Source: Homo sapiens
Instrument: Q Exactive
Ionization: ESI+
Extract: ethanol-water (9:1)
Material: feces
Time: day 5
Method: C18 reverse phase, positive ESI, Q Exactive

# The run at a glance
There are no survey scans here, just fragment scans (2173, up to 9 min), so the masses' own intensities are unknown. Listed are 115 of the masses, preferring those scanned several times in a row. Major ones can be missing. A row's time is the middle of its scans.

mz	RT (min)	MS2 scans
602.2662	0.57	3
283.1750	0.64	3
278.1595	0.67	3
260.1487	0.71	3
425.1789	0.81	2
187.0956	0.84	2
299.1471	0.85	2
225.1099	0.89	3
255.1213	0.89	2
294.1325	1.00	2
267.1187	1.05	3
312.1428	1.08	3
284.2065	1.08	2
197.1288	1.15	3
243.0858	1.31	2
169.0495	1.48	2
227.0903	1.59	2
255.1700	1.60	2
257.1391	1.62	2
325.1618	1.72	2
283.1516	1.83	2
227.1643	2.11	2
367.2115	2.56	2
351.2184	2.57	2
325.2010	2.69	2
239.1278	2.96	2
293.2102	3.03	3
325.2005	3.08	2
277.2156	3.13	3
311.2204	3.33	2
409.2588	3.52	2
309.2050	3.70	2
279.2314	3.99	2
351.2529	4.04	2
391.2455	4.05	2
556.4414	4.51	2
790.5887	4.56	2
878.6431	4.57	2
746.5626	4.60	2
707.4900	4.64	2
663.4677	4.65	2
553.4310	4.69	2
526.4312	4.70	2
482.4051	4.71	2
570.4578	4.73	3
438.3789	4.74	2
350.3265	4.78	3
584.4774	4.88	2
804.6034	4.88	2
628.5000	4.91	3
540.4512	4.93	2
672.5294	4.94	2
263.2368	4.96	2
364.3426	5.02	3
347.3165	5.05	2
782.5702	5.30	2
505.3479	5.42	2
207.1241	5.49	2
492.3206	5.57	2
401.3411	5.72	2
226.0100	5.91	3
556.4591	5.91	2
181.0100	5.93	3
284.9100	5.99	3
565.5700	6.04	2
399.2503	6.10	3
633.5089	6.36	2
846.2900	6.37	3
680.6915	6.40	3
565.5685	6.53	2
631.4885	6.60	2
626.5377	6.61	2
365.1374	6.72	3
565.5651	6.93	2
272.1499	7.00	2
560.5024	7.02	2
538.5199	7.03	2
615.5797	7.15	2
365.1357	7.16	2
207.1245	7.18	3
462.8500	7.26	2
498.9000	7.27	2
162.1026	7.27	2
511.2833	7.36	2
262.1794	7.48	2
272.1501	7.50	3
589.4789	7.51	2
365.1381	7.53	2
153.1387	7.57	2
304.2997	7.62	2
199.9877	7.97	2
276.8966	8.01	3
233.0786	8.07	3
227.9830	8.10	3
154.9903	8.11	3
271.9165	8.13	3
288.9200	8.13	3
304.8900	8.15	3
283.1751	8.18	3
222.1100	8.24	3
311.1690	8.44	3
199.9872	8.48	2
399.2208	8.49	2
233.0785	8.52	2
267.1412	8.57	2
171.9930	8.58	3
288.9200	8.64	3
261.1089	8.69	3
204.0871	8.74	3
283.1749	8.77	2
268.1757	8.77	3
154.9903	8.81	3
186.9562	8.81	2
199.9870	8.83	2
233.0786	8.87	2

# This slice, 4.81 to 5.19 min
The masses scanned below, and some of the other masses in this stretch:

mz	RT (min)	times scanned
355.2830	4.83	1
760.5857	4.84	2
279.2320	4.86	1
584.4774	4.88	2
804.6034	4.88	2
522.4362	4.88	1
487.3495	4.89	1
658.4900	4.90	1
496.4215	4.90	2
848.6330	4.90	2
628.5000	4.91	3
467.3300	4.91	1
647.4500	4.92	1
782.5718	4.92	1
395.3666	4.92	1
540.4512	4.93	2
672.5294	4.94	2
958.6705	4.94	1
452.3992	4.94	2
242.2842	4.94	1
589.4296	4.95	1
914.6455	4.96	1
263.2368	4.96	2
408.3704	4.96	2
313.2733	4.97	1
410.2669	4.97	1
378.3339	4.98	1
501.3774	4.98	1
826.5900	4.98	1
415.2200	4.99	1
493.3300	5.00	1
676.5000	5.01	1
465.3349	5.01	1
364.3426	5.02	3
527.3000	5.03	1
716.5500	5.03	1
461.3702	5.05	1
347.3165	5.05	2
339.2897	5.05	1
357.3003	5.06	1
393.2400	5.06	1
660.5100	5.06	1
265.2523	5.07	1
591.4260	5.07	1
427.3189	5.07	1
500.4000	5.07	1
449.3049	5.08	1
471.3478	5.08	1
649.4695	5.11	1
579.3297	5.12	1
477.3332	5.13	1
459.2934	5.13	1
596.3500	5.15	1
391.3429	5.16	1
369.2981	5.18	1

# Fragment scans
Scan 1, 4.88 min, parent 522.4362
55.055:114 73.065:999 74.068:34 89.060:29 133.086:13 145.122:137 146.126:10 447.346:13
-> The ion is C28H60NO7+. This ion alone may not settle the call.
Peak assignments:
55.055 = C4H7+
73.065 = C4H9O+
145.122 = C8H17O2+

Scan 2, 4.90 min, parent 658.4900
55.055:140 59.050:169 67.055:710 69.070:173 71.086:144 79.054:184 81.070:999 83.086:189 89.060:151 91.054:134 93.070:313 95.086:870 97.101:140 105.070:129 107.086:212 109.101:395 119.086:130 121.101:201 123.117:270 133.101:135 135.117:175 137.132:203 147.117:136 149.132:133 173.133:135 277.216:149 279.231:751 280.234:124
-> Tentative composition C36H68NO9+. This ion alone may not settle the call.
Peak assignments:
55.055 = C4H7+
59.050 = C3H7O+
67.055 = C5H7+
69.070 = C5H9+
71.086 = C5H11+
79.054 = C6H7+
81.070 = C6H9+
83.086 = C6H11+
91.054 = C7H7+
93.070 = C7H9+
95.086 = C7H11+
97.101 = C7H13+
105.070 = C8H9+
107.086 = C8H11+
109.101 = C8H13+
119.086 = C9H11+
121.101 = C9H13+
123.117 = C9H15+
133.101 = C10H13+
135.117 = C10H15+
137.132 = C10H17+
147.117 = C11H15+
149.132 = C11H17+
173.133 = C13H17+
277.216 = C18H29O2+
279.231 = C18H31O2+

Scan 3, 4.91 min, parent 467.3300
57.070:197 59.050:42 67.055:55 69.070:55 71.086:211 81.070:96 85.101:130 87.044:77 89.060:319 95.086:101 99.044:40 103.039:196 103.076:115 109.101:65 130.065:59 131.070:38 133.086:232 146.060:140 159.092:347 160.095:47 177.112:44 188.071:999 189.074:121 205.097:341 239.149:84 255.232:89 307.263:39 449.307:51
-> A weak lead: FA 18:2 amide of tryptophan, C29H42N2O3, [M+H]+.
Peak assignments:
57.070 = C4H9+
59.050 = C3H7O+
67.055 = C5H7+
69.070 = C5H9+
71.086 = C5H11+
81.070 = C6H9+
85.101 = C6H13+
87.044 = C4H7O2+
95.086 = C7H11+
99.044 = C5H7O2+
103.039 = C4H7O3+
103.076 = C5H11O2+
109.101 = C8H13+
130.065 = C9H8N+
146.060 = C9H8NO+
159.092 = C10H11N2+
188.071 = C11H10NO2+
205.097 = C11H13N2O2+
255.232 = C16H31O2+

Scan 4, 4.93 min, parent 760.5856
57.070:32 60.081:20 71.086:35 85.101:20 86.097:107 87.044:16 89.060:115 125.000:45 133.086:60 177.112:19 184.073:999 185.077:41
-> phosphatidylcholine; PC 34:1; C42H82NO8P; [M+H]+.
Peak assignments:
86.097 = C5H12N+
125.000 = C2H6O4P+
184.073 = C5H15NO4P+

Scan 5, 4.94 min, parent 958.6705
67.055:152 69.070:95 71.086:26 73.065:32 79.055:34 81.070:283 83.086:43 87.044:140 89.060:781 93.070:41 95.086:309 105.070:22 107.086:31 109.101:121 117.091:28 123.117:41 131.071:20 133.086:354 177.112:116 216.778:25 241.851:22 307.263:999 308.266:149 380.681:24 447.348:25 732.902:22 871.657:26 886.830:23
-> Tentative composition C48H96NO17+.
Peak assignments:
67.055 = C5H7+
69.070 = C5H9+
81.070 = C6H9+
83.086 = C6H11+
87.044 = C4H7O2+
89.060 = C4H9O2+
93.070 = C7H9+
95.086 = C7H11+
109.101 = C8H13+
123.117 = C9H15+
133.086 = C6H13O3+
177.112 = C8H17O4+
307.263 = C20H35O2+
Chance of each structure for C48H92O17 [M+NH4]+:
CCCCCC=CCC=CCCCCCCCC(=O)OCCOCCOCCOCCOCCOCCOCCOCCOCCOCCOCCOCCOCCOCCOCCO (in silico) 0.15
something else 0.85

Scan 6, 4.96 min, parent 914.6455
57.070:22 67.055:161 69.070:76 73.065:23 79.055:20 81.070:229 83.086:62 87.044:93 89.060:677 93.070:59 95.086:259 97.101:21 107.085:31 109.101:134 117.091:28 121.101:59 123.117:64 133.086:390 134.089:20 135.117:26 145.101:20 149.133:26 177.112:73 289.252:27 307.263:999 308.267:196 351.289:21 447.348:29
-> Tentative composition C46H92NO16+.
Peak assignments:
67.055 = C5H7+
69.070 = C5H9+
81.070 = C6H9+
83.086 = C6H11+
87.044 = C4H7O2+
89.060 = C4H9O2+
93.070 = C7H9+
95.086 = C7H11+
109.101 = C8H13+
121.101 = C9H13+
123.117 = C9H15+
133.086 = C6H13O3+
177.112 = C8H17O4+
307.263 = C20H35O2+
Chance of each structure for C46H88O16 [M+NH4]+:
CCCCCC=CCC=CCCCCCCCC(=O)OCCOCCOCCOCCOCCOCCOCCOCCOCCOCCOCCOCCOCCOCCO (in silico) 0.12
something else 0.88

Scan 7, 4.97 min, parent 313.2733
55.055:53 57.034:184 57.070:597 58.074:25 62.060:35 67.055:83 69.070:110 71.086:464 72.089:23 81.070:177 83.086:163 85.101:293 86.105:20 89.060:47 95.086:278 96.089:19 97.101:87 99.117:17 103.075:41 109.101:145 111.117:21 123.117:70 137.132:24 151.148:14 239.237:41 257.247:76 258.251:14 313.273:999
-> The ion is C19H37O3+. Possibly formed in the source.
Peak assignments:
55.055 = C4H7+
57.034 = C3H5O+
57.070 = C4H9+
67.055 = C5H7+
69.070 = C5H9+
71.086 = C5H11+
81.070 = C6H9+
83.086 = C6H11+
85.101 = C6H13+
95.086 = C7H11+
97.101 = C7H13+
103.075 = C5H11O2+
109.101 = C8H13+
123.117 = C9H15+ loss of C10H22O3
137.132 = C10H17+ loss of C9H20O3
239.237 = C16H31O+ loss of C3H6O2
257.247 = C16H33O2+ loss of C3H4O
313.273 = C19H37O3+ (precursor)

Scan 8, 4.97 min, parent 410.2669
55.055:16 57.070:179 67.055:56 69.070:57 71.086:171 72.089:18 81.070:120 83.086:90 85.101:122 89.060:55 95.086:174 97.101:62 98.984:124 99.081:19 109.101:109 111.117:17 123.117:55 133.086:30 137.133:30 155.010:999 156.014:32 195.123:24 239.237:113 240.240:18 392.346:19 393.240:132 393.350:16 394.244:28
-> Tentatively CPA(16:0/0:0), CCCCCCCCCCCCCCCC(=O)OCC1COP(=O)(O)O1 or a related isomer (C19H37O6P, [M+NH4]+).
Peak assignments:
57.070 = C4H9+
67.055 = C5H7+
69.070 = C5H9+
71.086 = C5H11+
81.070 = C6H9+
83.086 = C6H11+
85.101 = C6H13+
89.060 = C4H9O2+
95.086 = C7H11+
97.101 = C7H13+
98.984 = H4O4P+
109.101 = C8H13+
123.117 = C9H15+
155.010 = C3H8O5P+
239.237 = C16H31O+ loss of C3H10NO5P
393.240 = C19H38O6P+ loss of NH3

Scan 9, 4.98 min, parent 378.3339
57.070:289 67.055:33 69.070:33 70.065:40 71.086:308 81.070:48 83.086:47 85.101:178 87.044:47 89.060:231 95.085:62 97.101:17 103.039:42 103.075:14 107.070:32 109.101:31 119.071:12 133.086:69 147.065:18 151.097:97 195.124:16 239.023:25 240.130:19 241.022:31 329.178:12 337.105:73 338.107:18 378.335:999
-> The ion is C22H45NNaO2+. This ion alone may not settle the call.
Peak assignments:
57.070 = C4H9+
67.055 = C5H7+
69.070 = C5H9+
70.065 = C4H8N+
71.086 = C5H11+
81.070 = C6H9+
83.086 = C6H11+
85.101 = C6H13+
87.044 = C4H7O2+
95.085 = C7H11+
97.101 = C7H13+
103.075 = C5H11O2+
109.101 = C8H13+
378.335 = C22H45NNaO2+ (precursor)

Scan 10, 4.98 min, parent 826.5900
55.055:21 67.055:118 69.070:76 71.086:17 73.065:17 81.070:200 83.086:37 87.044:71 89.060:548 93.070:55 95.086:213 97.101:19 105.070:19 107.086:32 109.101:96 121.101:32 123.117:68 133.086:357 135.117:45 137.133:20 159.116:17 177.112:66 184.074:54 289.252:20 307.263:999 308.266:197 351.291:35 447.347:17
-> Tentative composition C40H85NNaO14+. This ion alone may not settle the call.
Peak assignments:
67.055 = C5H7+
69.070 = C5H9+
81.070 = C6H9+
87.044 = C4H7O2+
89.060 = C4H9O2+
93.070 = C7H9+
95.086 = C7H11+
109.101 = C8H13+
123.117 = C9H15+
133.086 = C6H13O3+
135.117 = C10H15+
177.112 = C8H17O4+

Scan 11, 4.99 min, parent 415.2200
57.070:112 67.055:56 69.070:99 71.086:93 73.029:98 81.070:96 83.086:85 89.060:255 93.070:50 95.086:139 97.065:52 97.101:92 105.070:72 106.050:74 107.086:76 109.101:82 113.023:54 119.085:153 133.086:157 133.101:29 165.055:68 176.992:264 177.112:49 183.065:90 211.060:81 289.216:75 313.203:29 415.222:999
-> Elutes with scan 8, and the two masses fit one molecule, C19H37O6P, as [M+NH4]+ there and [M+Na]+ here. Tentatively CPA(16:0/0:0), CCCCCCCCCCCCCCCC(=O)OCC1COP(=O)(O)O1 or a related isomer (C19H37O6P, [M+Na]+). This ion alone may not settle the call.
Peak assignments:
57.070 = C4H9+
67.055 = C5H7+
69.070 = C5H9+
71.086 = C5H11+
73.029 = C3H5O2+
81.070 = C6H9+
83.086 = C6H11+
89.060 = C4H9O2+
93.070 = C7H9+
95.086 = C7H11+
97.065 = C6H9O+
97.101 = C7H13+
105.070 = C8H9+
107.086 = C8H11+
109.101 = C8H13+
113.023 = C5H5O3+
119.085 = C9H11+
133.086 = C6H13O3+
133.101 = C10H13+
165.055 = C9H9O3+
176.992 = C3H7NaO5P+
415.222 = C19H37NaO6P+ (precursor)

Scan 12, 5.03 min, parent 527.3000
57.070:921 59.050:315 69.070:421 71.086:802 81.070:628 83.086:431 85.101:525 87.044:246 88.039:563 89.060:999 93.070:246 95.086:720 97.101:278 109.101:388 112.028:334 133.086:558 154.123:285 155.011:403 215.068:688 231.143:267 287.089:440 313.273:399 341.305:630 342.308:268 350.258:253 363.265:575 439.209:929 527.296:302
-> Fragments with one fitting formula: 109.101 C8H13+, 97.101 C7H13+, 95.086 C7H11+, 93.070 C7H9+, 89.060 C4H9O2+, 88.039 C3H6NO2+, 87.044 C4H7O2+, 85.101 C6H13+, 83.086 C6H11+, 81.070 C6H9+, 71.086 C5H11+, 69.070 C5H9+, 59.050 C3H7O+, 57.070 C4H9+. Formula: undetermined. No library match.

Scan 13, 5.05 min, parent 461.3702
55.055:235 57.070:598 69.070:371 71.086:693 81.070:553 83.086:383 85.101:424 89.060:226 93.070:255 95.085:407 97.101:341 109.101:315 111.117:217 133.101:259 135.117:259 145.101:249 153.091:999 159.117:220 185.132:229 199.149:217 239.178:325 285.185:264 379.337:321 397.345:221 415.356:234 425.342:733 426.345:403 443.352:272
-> Fragments with one fitting formula: 159.117 C12H15+, 145.101 C11H13+, 135.117 C10H15+, 133.101 C10H13+, 111.117 C8H15+, 109.101 C8H13+, 97.101 C7H13+, 95.085 C7H11+, 93.070 C7H9+, 89.060 C4H9O2+, 85.101 C6H13+, 83.086 C6H11+, 81.070 C6H9+, 71.086 C5H11+, 69.070 C5H9+, 57.070 C4H9+, 55.055 C4H7+. Formula: undetermined. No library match.

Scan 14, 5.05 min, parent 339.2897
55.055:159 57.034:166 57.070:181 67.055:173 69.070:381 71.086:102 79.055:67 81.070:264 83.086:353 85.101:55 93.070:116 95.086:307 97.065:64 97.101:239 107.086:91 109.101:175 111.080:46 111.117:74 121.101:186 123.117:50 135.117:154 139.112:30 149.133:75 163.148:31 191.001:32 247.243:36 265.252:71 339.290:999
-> The ion is C21H39O3+. Class: Glycerolipids.
Peak assignments:
55.055 = C4H7+
57.034 = C3H5O+
57.070 = C4H9+
67.055 = C5H7+
69.070 = C5H9+
71.086 = C5H11+
79.055 = C6H7+
81.070 = C6H9+
83.086 = C6H11+
85.101 = C6H13+
93.070 = C7H9+
95.086 = C7H11+
97.065 = C6H9O+
97.101 = C7H13+
107.086 = C8H11+
109.101 = C8H13+
111.080 = C7H11O+
111.117 = C8H15+
121.101 = C9H13+
123.117 = C9H15+
135.117 = C10H15+
139.112 = C9H15O+
149.133 = C11H17+ loss of C10H22O3
163.148 = C12H19+ loss of C9H20O3
247.243 = C18H31+ loss of C3H8O3
265.252 = C18H33O+ loss of C3H6O2
339.290 = C21H39O3+ (precursor)

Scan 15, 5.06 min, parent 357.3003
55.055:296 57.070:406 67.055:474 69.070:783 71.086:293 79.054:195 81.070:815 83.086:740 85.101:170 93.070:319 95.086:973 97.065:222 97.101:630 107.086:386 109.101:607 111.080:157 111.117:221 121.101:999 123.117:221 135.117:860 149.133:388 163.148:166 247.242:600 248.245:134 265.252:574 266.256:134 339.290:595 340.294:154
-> [M+H]+ of MG 18:1, C21H40O4.
Peak assignments:
55.055 = C4H7+
57.070 = C4H9+
67.055 = C5H7+
69.070 = C5H9+
71.086 = C5H11+
79.054 = C6H7+
81.070 = C6H9+
83.086 = C6H11+
85.101 = C6H13+
93.070 = C7H9+
95.086 = C7H11+
97.065 = C6H9O+
97.101 = C7H13+
107.086 = C8H11+
109.101 = C8H13+
111.080 = C7H11O+
111.117 = C8H15+
121.101 = C9H13+
123.117 = C9H15+
135.117 = C10H15+
149.133 = C11H17+
163.148 = C12H19+
247.242 = C18H31+
265.252 = C18H33O+ loss of C3H8O3
339.290 = C21H39O3+ loss of H2O

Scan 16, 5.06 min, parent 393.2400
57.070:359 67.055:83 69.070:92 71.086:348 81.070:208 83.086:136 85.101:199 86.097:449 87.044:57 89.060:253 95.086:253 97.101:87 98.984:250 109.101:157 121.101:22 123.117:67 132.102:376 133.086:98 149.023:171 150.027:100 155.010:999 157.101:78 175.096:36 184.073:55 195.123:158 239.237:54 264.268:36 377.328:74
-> Fragments with one fitting formula: 157.101 C12H13+, 123.117 C9H15+, 109.101 C8H13+, 97.101 C7H13+, 95.086 C7H11+, 89.060 C4H9O2+, 87.044 C4H7O2+, 86.097 C5H12N+, 85.101 C6H13+, 83.086 C6H11+, 81.070 C6H9+, 71.086 C5H11+, 69.070 C5H9+, 67.055 C5H7+, 57.070 C4H9+. Formula: undetermined. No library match.

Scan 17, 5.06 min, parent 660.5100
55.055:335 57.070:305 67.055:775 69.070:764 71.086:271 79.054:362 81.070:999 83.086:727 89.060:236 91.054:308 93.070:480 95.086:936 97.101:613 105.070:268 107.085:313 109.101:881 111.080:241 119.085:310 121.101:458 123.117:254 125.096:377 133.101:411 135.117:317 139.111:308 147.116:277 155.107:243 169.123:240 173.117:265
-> Fragments with one fitting formula: 147.116 C11H15+, 135.117 C10H15+, 133.101 C10H13+, 123.117 C9H15+, 121.101 C9H13+, 119.085 C9H11+, 109.101 C8H13+, 107.085 C8H11+, 105.070 C8H9+, 97.101 C7H13+, 95.086 C7H11+, 93.070 C7H9+, 91.054 C7H7+, 89.060 C4H9O2+, 83.086 C6H11+, 81.070 C6H9+, 79.054 C6H7+, 71.086 C5H11+, 69.070 C5H9+, 67.055 C5H7+, 57.070 C4H9+, 55.055 C4H7+. Formula: undetermined. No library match.

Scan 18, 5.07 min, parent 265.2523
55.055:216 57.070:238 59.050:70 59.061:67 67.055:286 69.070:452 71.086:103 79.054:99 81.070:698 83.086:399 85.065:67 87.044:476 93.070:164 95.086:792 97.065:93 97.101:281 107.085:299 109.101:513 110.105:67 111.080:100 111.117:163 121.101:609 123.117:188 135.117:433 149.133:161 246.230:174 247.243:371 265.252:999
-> The ion is C18H33O+. Class: Fatty Acyls.
Peak assignments:
55.055 = C4H7+
57.070 = C4H9+
59.050 = C3H7O+
67.055 = C5H7+ loss of C13H26O
69.070 = C5H9+ loss of C13H24O
71.086 = C5H11+ loss of C13H22O
79.054 = C6H7+ loss of C12H26O
81.070 = C6H9+ loss of C12H24O
83.086 = C6H11+ loss of C12H22O
85.065 = C5H9O+ loss of C13H24
93.070 = C7H9+ loss of C11H24O
95.086 = C7H11+ loss of C11H22O
97.065 = C6H9O+ loss of C12H24
97.101 = C7H13+ loss of C11H20O
107.085 = C8H11+ loss of C10H22O
109.101 = C8H13+ loss of C10H20O
111.080 = C7H11O+ loss of C11H22
111.117 = C8H15+ loss of C10H18O
121.101 = C9H13+ loss of C9H20O
123.117 = C9H15+ loss of C9H18O
135.117 = C10H15+ loss of C8H18O
149.133 = C11H17+ loss of C7H16O
247.243 = C18H31+ loss of H2O
265.252 = C18H33O+ (precursor)

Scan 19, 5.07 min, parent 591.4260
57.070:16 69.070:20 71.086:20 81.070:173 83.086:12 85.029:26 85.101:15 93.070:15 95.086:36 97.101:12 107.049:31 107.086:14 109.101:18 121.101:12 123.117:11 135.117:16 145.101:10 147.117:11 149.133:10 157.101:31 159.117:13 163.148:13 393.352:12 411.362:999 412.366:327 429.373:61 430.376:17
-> Tentatively CCC(CCC(C)C1CCC2C3C(=O)C=C4CC(OC5OC(CO)C(O)C(O)C5O)CCC4(C)C3CCC12C)C(C)C or a related isomer (C35H58O7, [M+H]+).
Peak assignments:
81.070 = C6H9+
411.362 = C29H47O+ loss of C6H12O6
429.373 = C29H49O2+ loss of C6H10O5

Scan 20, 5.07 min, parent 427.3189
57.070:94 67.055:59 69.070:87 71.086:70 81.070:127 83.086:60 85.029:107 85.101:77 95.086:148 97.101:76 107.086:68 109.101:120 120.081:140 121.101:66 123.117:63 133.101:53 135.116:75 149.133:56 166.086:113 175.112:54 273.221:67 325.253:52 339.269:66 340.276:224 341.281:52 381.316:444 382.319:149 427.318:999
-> Neutral losses: CH2O2 to 381.316. Fragments with one fitting formula: 149.133 C11H17+, 135.116 C10H15+, 133.101 C10H13+, 123.117 C9H15+, 121.101 C9H13+, 120.081 C8H10N+, 109.101 C8H13+, 107.086 C8H11+, 97.101 C7H13+, 95.086 C7H11+, 85.101 C6H13+, 85.029 C4H5O2+, 83.086 C6H11+, 81.070 C6H9+, 71.086 C5H11+, 69.070 C5H9+, 67.055 C5H7+, 57.070 C4H9+. Formula: undetermined. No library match.

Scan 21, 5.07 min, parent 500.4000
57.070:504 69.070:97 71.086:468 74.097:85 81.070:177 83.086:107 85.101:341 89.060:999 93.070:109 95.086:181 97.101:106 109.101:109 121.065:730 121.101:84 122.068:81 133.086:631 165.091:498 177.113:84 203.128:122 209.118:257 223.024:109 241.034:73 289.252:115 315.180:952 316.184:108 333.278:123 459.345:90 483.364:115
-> Fragments with one fitting formula: 121.101 C9H13+, 109.101 C8H13+, 97.101 C7H13+, 95.086 C7H11+, 93.070 C7H9+, 89.060 C4H9O2+, 85.101 C6H13+, 83.086 C6H11+, 81.070 C6H9+, 74.097 C4H12N+, 71.086 C5H11+, 69.070 C5H9+, 57.070 C4H9+. Formula: undetermined. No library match.

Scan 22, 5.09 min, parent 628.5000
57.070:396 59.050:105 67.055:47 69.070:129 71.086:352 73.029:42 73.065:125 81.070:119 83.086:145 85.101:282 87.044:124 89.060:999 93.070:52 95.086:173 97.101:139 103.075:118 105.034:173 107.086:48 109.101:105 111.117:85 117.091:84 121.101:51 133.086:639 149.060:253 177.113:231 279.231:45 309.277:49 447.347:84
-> Tentatively CCCCCCCCCCCCCCOCCOCCOCCOCCOCCOCCOCCOCCOCCO or a related isomer (C32H66O10, [M+NH4]+). Class: Organooxygen compounds.
Peak assignments:
57.070 = C4H9+
59.050 = C3H7O+
67.055 = C5H7+
69.070 = C5H9+
71.086 = C5H11+
73.029 = C3H5O2+
73.065 = C4H9O+
81.070 = C6H9+
83.086 = C6H11+
85.101 = C6H13+
87.044 = C4H7O2+
89.060 = C4H9O2+
93.070 = C7H9+
95.086 = C7H11+
97.101 = C7H13+
103.075 = C5H11O2+
105.034 = C7H5O+
107.086 = C8H11+
109.101 = C8H13+
111.117 = C8H15+
117.091 = C6H13O2+
121.101 = C9H13+
133.086 = C6H13O3+
149.060 = C9H9O2+
177.113 = C8H17O4+
279.231 = C18H31O2+
309.277 = C20H37O2+

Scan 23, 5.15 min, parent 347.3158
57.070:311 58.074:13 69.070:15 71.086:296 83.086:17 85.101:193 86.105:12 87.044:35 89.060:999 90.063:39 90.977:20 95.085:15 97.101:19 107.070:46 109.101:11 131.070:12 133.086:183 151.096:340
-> Likely 2-[2-(2-tetradecoxyethoxy)ethoxy]ethanol, CCCCCCCCCCCCCCOCCOCCOCCO or a close isomer (C20H42O4, [M+H]+).
Peak assignments:
57.070 = C4H9+
71.086 = C5H11+
85.101 = C6H13+
107.070 = C4H11O3+
151.096 = C6H15O4+ loss of C14H28

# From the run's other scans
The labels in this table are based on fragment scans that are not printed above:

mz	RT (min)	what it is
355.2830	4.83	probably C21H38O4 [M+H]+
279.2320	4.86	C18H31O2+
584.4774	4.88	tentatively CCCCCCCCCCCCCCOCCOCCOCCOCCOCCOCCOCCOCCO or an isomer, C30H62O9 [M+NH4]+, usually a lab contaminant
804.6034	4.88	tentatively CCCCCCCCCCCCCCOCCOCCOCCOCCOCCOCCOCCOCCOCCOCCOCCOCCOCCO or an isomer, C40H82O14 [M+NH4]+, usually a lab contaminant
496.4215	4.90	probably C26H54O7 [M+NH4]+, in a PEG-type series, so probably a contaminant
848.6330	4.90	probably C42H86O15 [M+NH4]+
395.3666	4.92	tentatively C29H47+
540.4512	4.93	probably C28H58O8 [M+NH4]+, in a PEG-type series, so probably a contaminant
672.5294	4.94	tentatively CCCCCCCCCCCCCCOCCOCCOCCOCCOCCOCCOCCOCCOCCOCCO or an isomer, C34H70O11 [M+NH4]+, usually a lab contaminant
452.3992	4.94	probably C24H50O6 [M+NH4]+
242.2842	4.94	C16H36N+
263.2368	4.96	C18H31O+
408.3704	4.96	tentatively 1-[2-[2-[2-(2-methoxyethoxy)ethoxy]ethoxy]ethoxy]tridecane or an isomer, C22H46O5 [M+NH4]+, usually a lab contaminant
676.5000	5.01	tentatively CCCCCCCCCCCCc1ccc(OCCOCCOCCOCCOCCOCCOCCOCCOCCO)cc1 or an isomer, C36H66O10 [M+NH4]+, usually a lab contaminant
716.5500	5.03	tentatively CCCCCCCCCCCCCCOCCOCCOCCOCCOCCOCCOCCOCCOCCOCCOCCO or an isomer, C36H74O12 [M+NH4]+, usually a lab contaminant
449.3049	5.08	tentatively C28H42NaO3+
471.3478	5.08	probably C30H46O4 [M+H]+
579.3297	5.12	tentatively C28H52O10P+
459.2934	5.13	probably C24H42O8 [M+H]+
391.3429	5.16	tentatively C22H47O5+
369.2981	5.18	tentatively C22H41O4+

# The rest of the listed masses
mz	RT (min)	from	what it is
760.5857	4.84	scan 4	PC 34:1, C42H82NO8P [M+H]+, though it lies in a PEG-type series
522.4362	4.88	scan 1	probably C28H60NO7+
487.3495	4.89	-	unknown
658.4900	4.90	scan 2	tentatively C36H68NO9+
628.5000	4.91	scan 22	tentatively CCCCCCCCCCCCCCOCCOCCOCCOCCOCCOCCOCCOCCOCCO or an isomer, C32H66O10 [M+NH4]+, usually a lab contaminant
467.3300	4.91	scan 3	tentatively FA 18:2 amide of tryptophan, C29H42N2O3 [M+H]+
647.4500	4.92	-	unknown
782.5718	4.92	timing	probably [M+Na]+ of the molecule that gives 760.5857 (PC 34:1), though it lies in a PEG-type series
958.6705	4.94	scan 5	tentatively C48H96NO17+
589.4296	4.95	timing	probably [M+Na]+ of the molecule that gives 584.4774 (tentatively CCCCCCCCCCCCCCOCCOCCOCCOCCOCCOCCOCCOCCO or an isomer), usually a lab contaminant
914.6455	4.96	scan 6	tentatively C46H92NO16+
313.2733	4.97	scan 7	C19H37O3+
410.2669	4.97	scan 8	tentatively CPA(16:0/0:0) or an isomer, C19H37O6P [M+NH4]+
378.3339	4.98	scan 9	probably C22H45NNaO2+
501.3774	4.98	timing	probably [M+Na]+ of the molecule that gives 496.4215 (C26H54O7), in a PEG-type series, so probably a contaminant
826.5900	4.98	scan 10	tentatively C40H85NNaO14+
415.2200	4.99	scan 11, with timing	probably [M+Na]+ of the molecule that gives 410.2669 (tentatively CPA(16:0/0:0) or an isomer)
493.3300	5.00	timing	probably [M+Na]+ of the molecule that gives 471.3478 (C30H46O4)
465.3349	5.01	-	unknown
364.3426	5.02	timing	probably [M+NH4]+ of the molecule that gives 347.3165 (likely 2-[2-(2-tetradecoxyethoxy)ethoxy]ethanol or an isomer), usually a lab contaminant
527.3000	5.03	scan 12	unknown
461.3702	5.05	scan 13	unknown
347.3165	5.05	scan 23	likely 2-[2-(2-tetradecoxyethoxy)ethoxy]ethanol or an isomer, C20H42O4 [M+H]+, usually a lab contaminant
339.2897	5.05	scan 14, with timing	probably [M+H-H2O]+ of the molecule that gives 357.3003 (MG 18:1)
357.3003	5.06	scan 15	MG 18:1, C21H40O4 [M+H]+
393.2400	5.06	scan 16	unknown
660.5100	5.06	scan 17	unknown
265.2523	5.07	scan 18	C18H33O+
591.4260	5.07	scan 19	tentatively CCC(CCC(C)C1CCC2C3C(=O)C=C4CC(OC5OC(CO)C(O)C(O)C5O)CCC4(C)C3CCC12C)C(C)C or an isomer, C35H58O7 [M+H]+
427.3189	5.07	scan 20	unknown
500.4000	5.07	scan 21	unknown
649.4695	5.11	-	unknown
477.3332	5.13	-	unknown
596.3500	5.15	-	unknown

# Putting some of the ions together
- At 4.84 min, 2 masses probably come from one molecule, PC 34:1 (C42H82NO8P), though it lies in a PEG-type series: 760.5857 [M+H]+ and 782.5718 [M+Na]+.
- At 4.88 min, 2 masses probably come from one molecule, tentatively CCCCCCCCCCCCCCOCCOCCOCCOCCOCCOCCOCCOCCO or an isomer (C30H62O9), usually a lab contaminant: 584.4774 [M+NH4]+ and 589.4296 [M+Na]+.
- At 4.90 min, 2 masses probably come from one molecule, C26H54O7, in a PEG-type series, so probably a contaminant: 496.4215 [M+NH4]+ and 501.3774 [M+Na]+.
- At 4.97 min, 2 masses probably come from one molecule, tentatively CPA(16:0/0:0) or an isomer (C19H37O6P): 410.2669 [M+NH4]+ and 415.2200 [M+Na]+.
- At 5.05 min, 2 masses probably come from one molecule, likely 2-[2-(2-tetradecoxyethoxy)ethoxy]ethanol or an isomer (C20H42O4), usually a lab contaminant: 347.3165 [M+H]+ and 364.3426 [M+NH4]+.
- At 5.06 min, 2 masses probably come from one molecule, MG 18:1 (C21H40O4): 357.3003 [M+H]+ and 339.2897 [M+H-H2O]+.
- At 5.08 min, 2 masses probably come from one molecule, C30H46O4: 471.3478 [M+H]+ and 493.3300 [M+Na]+.